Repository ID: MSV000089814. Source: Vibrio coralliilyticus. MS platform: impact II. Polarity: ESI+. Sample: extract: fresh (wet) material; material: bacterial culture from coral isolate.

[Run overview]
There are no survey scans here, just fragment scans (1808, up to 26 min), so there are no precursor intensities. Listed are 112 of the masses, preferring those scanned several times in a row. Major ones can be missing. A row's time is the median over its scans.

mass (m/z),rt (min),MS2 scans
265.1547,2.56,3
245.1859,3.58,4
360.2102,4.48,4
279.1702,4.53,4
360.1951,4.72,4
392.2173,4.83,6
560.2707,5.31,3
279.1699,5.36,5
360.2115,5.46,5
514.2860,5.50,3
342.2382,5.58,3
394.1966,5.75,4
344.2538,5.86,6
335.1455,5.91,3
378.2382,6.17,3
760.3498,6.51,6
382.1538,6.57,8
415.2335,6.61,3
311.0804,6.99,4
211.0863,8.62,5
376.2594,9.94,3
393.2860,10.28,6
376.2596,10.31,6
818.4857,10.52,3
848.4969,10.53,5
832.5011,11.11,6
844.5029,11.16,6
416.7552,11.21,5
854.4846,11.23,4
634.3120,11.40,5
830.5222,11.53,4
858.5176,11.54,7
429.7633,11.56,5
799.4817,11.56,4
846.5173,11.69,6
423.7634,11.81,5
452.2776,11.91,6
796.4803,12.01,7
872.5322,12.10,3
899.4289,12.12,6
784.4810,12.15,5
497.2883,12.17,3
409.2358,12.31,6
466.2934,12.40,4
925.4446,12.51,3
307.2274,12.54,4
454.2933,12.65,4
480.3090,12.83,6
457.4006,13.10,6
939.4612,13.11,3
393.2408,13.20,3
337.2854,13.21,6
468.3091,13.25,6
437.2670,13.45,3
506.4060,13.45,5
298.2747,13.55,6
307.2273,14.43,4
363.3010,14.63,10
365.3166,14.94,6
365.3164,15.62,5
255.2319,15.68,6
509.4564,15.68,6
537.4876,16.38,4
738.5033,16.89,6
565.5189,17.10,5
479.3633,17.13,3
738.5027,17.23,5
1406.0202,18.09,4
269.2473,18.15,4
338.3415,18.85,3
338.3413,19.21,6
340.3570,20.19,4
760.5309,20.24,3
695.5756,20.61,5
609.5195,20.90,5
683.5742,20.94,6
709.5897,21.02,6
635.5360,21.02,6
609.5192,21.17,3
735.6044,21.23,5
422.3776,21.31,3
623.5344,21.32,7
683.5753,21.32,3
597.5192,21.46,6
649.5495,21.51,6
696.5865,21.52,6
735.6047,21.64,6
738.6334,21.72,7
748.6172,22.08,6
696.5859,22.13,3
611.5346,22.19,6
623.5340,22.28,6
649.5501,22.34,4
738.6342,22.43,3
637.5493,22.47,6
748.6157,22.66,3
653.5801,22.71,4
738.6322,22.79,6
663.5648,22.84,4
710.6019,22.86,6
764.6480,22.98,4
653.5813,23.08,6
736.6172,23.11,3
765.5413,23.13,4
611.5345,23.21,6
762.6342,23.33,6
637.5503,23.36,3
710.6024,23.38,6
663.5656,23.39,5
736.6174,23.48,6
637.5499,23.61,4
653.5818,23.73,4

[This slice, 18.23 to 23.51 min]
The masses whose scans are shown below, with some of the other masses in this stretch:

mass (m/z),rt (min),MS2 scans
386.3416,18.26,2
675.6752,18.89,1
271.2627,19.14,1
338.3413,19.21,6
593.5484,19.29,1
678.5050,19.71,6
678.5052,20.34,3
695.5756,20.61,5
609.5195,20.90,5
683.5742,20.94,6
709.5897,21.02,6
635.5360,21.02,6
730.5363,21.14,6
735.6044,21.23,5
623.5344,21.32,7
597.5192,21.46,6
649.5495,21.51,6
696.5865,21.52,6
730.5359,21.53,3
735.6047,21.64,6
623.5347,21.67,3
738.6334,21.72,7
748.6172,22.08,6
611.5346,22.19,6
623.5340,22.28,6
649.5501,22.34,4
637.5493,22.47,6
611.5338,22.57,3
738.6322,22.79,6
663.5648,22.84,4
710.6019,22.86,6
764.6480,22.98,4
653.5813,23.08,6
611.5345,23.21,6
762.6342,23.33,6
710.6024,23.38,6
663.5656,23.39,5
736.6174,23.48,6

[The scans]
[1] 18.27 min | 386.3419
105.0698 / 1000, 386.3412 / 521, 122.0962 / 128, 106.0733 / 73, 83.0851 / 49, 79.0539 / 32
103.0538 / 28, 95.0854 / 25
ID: Peaks explained: 122.0962 C8H12N+, 105.0698 C8H9+, 83.0851 C6H11+. FA 18:1 amide of phenethylamine, C26H43NO, [M+H]+ (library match).

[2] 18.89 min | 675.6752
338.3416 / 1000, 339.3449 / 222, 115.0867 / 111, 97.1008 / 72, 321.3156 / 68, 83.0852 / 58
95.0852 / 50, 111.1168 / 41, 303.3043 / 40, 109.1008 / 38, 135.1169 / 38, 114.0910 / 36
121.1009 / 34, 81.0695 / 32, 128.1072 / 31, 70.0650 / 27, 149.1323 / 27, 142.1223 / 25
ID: Assigned ions: 338.3416 C22H44NO+, 321.3156 C22H41O+, 115.0867 C5H11N2O+, 97.1008 C7H13+, 95.0852 C7H11+, 83.0852 C6H11+. Composition C44H87N2O2+; not identified further. (p = 0.99) Likely class: Fatty Acyls.

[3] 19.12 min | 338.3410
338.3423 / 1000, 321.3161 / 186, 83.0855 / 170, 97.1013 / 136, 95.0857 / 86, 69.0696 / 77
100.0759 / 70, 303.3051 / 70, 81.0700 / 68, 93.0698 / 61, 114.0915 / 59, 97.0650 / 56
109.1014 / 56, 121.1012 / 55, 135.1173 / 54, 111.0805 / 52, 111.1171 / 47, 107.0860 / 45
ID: Peaks explained: 321.3161 C22H41O+, 97.1013 C7H13+, 83.0855 C6H11+. Composition C22H44NO+; not identified further. (p = 1.00) Likely class: Fatty Acyls.

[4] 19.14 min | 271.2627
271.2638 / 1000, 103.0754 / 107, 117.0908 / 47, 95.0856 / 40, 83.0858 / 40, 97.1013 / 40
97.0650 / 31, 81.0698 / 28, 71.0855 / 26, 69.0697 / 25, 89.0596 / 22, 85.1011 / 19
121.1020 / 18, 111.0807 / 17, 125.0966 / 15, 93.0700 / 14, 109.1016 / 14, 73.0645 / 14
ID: Peaks explained: 117.0908 C6H13O2+, 103.0754 C5H11O2+, 95.0856 C7H11+, 83.0858 C6H11+. Ion C17H35O2+, likely [M+H]+ of C17H34O2; structure open. (p = 0.97)

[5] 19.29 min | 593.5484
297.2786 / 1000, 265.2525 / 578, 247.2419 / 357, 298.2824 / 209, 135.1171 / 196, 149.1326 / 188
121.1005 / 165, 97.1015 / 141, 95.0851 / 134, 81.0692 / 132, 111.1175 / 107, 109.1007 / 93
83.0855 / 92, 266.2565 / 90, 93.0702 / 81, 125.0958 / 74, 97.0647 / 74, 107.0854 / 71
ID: Assigned product ions: 297.2786 C19H37O2+, 265.2525 C18H33O+. Composition C38H73O4+; not identified further. (p = 0.98) Likely class: Fatty Acyls.

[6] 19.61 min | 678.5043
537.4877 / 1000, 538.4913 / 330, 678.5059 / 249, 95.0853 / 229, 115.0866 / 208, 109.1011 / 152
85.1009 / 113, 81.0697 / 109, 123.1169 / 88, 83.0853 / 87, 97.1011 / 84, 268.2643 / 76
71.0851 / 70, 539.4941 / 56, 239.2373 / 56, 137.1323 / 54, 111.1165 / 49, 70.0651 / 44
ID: Fragment formulas: 537.4877 C34H65O4+, 95.0853 C7H11+. Level 3: PE 31:0 | C36H72NO8P | [M+H]+. Only the total of carbons and double bonds is known.

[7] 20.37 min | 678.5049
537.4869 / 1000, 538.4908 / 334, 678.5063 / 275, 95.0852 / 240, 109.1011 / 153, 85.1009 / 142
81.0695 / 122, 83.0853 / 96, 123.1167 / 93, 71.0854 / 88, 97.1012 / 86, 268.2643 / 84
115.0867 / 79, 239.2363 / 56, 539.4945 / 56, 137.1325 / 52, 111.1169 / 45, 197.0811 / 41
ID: Fragments: 537.4869 C34H65O4+, 109.1011 C8H13+, 95.0852 C7H11+, 85.1009 C6H13+. Level 3: PE 31:0 | C36H72NO8P | [M+H]+.

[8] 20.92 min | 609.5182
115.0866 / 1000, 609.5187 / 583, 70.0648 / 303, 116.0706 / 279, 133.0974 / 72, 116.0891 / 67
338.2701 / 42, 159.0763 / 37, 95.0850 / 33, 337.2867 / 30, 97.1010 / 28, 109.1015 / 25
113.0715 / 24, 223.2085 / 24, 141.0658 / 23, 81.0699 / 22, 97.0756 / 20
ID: Fragment formulas: 116.0706 C5H10NO2+, 115.0866 C5H11N2O+, 70.0648 C4H8N+. Ion C36H69N2O5+, likely [M+H]+ of C36H68N2O5; structure open. (p = 0.99).
Candidates for C36H68N2O5 [M+H]+, with the chance of each: CCCCCCC=CCCCCCCCC(=O)OC(CCCCCCC)CCCCCCC(=O)NC(CCCN)C(=O)O, p=0.15 | CCCCCC=CCCCCCCCC(=O)OC(CCCCCCCC)CCCCCCC(=O)NC(CCCN)C(=O)O, p=0.04 | CCCCCCC=CCCCCCCCC(=O)OC(CCCCCCCCCCCC)CC(=O)NC(CCCN)C(=O)O (in silico), p=0.04 | CCCCCCC=CCCCCCCCC(=O)OC(CCCCCCCC)CCCCCC(=O)NC(CCCN)C(=O)O (in silico), p=0.03 | none of these, p=0.74

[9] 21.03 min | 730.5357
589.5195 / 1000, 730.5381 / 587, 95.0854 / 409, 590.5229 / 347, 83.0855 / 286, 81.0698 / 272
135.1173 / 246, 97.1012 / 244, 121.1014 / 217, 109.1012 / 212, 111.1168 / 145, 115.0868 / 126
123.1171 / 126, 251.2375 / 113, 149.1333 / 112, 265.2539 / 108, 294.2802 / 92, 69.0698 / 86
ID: Assigned ions: 589.5195 C38H69O4+, 95.0854 C7H11+. Level 3: PE 35:2 | C40H76NO8P | [M+H]+.

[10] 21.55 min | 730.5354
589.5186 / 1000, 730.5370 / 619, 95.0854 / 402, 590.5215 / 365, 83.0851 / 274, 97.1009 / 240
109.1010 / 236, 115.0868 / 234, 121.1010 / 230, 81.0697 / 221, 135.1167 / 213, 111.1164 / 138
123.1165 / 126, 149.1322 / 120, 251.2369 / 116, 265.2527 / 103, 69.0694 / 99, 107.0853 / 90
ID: Fragments: 589.5186 C38H69O4+, 97.1009 C7H13+, 95.0854 C7H11+, 83.0851 C6H11+. Lipid: PE 35:2 (C40H76NO8P, [M+H]+).

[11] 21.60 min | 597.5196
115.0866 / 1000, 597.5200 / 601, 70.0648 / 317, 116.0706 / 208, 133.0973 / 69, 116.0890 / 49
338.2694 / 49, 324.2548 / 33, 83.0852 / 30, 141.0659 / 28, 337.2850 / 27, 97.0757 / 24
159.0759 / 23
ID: Peaks explained: 133.0973 C5H13N2O2+, 116.0706 C5H10NO2+, 115.0866 C5H11N2O+, 70.0648 C4H8N+. Ion C35H69N2O5+, likely [M+H]+ of C35H68N2O5; structure open. (p = 0.99). Likely class: Carboxylic acids and derivatives.
Candidates for C35H68N2O5 [M+H]+, with the chance of each: CCCCCCCCCCCCCCCC(=O)OC(CCCCCCCCCCC)CC(=O)NC(CCCN)C(=O)O (in silico), p=0.17 | CCCCCCCCCCCCCCCC(=O)OC(CCCCCC)CCCCCCC(=O)NC(CCCN)C(=O)O, p=0.13 | none of these, p=0.70

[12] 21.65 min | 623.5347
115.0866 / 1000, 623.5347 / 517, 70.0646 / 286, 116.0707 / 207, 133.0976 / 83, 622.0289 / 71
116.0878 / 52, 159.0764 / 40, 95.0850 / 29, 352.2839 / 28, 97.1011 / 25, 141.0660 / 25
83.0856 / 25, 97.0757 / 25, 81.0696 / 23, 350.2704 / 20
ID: Ion C37H71N2O5+, likely [M+H]+ of C37H70N2O5; structure open. (p = 0.98). Likely class: Carboxylic acids and derivatives.
Candidates for C37H70N2O5 [M+H]+, with the chance of each: CCCCCCC=CCCCCCCCC(=O)OC(CCCCCCCCCCCCC)CC(=O)NC(CCCN)C(=O)O (in silico), p=0.12 | CCCCCCC=CCCCCCCCC(=O)OC(CCCCCCCC)CCCCCCC(=O)NC(CCCN)C(=O)O, p=0.10 | CCCCCCC=CCCCCCCCC(=O)OC(CCCCCCC)CCCCCCCC(=O)NC(CCCN)C(=O)O (in silico), p=0.03 | none of these, p=0.75

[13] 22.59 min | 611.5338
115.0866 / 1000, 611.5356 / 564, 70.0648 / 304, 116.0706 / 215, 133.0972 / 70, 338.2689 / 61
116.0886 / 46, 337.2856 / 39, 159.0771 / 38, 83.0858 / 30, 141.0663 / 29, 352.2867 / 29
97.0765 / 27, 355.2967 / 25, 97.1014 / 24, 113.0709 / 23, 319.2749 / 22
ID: Assigned ions: 338.2689 C20H36NO3+, 133.0972 C5H13N2O2+, 116.0706 C5H10NO2+, 115.0866 C5H11N2O+, 70.0648 C4H8N+. Ion C36H71N2O5+, likely [M+H]+ of C36H70N2O5; structure open. (p = 1.00).
Candidates for C36H70N2O5 [M+H]+, with the chance of each: CCCCCCCCCCCCCCCC(=O)OC(CCCCCCC)CCCCCCC(=O)NC(CCCN)C(=O)O, p=0.09 | CCCCCCCCCCCCCCCC(=O)OC(CCCCCCCCCCCC)CC(=O)NC(CCCN)C(=O)O (in silico), p=0.06 | none of these, p=0.85

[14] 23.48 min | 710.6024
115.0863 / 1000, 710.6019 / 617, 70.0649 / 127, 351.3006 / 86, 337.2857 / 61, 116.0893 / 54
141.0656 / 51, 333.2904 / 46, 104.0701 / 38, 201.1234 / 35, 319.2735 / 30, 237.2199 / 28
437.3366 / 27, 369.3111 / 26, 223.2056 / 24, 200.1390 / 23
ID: Peaks explained: 351.3006 C21H39N2O2+, 337.2857 C20H37N2O2+, 333.2904 C21H37N2O+, 141.0656 C6H9N2O2+, 115.0863 C5H11N2O+, 70.0649 C4H8N+. Composition C41H80N3O6+; not identified further. (p = 0.91)

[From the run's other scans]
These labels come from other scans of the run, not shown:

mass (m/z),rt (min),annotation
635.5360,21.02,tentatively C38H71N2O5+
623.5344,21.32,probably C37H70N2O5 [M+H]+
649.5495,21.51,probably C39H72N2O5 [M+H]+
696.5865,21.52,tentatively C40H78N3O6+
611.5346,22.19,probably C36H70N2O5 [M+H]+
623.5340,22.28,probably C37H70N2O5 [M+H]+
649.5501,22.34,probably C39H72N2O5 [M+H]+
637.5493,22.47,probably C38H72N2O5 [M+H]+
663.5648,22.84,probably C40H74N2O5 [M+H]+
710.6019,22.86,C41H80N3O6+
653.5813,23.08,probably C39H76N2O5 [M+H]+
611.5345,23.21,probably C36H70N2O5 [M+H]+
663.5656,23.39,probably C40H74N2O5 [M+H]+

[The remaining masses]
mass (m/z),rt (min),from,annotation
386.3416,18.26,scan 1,"putatively FA 18:1 amide of phenethylamine, C26H43NO [M+H]+"
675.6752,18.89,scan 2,C44H87N2O2+
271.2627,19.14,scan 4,probably C17H34O2 [M+H]+
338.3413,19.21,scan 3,C22H44NO+
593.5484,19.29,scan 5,C38H73O4+
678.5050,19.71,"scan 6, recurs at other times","PE 31:0, C36H72NO8P [M+H]+ (perhaps background, or a peak's tail)"
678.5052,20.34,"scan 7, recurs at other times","PE 31:0, C36H72NO8P [M+H]+ (perhaps background, or a peak's tail)"
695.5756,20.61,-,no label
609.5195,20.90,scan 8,probably C36H68N2O5 [M+H]+
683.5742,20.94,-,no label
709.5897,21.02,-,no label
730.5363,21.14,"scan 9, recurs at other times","PE 35:2, C40H76NO8P [M+H]+ (perhaps background, or a peak's tail)"
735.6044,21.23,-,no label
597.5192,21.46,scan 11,probably C35H68N2O5 [M+H]+
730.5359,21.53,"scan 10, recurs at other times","PE 35:2, C40H76NO8P [M+H]+ (perhaps background, or a peak's tail)"
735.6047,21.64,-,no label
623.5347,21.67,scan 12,probably C37H70N2O5 [M+H]+
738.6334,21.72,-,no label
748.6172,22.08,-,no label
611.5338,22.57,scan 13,probably C36H70N2O5 [M+H]+
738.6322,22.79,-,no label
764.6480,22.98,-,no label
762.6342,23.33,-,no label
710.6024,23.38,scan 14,C41H80N3O6+
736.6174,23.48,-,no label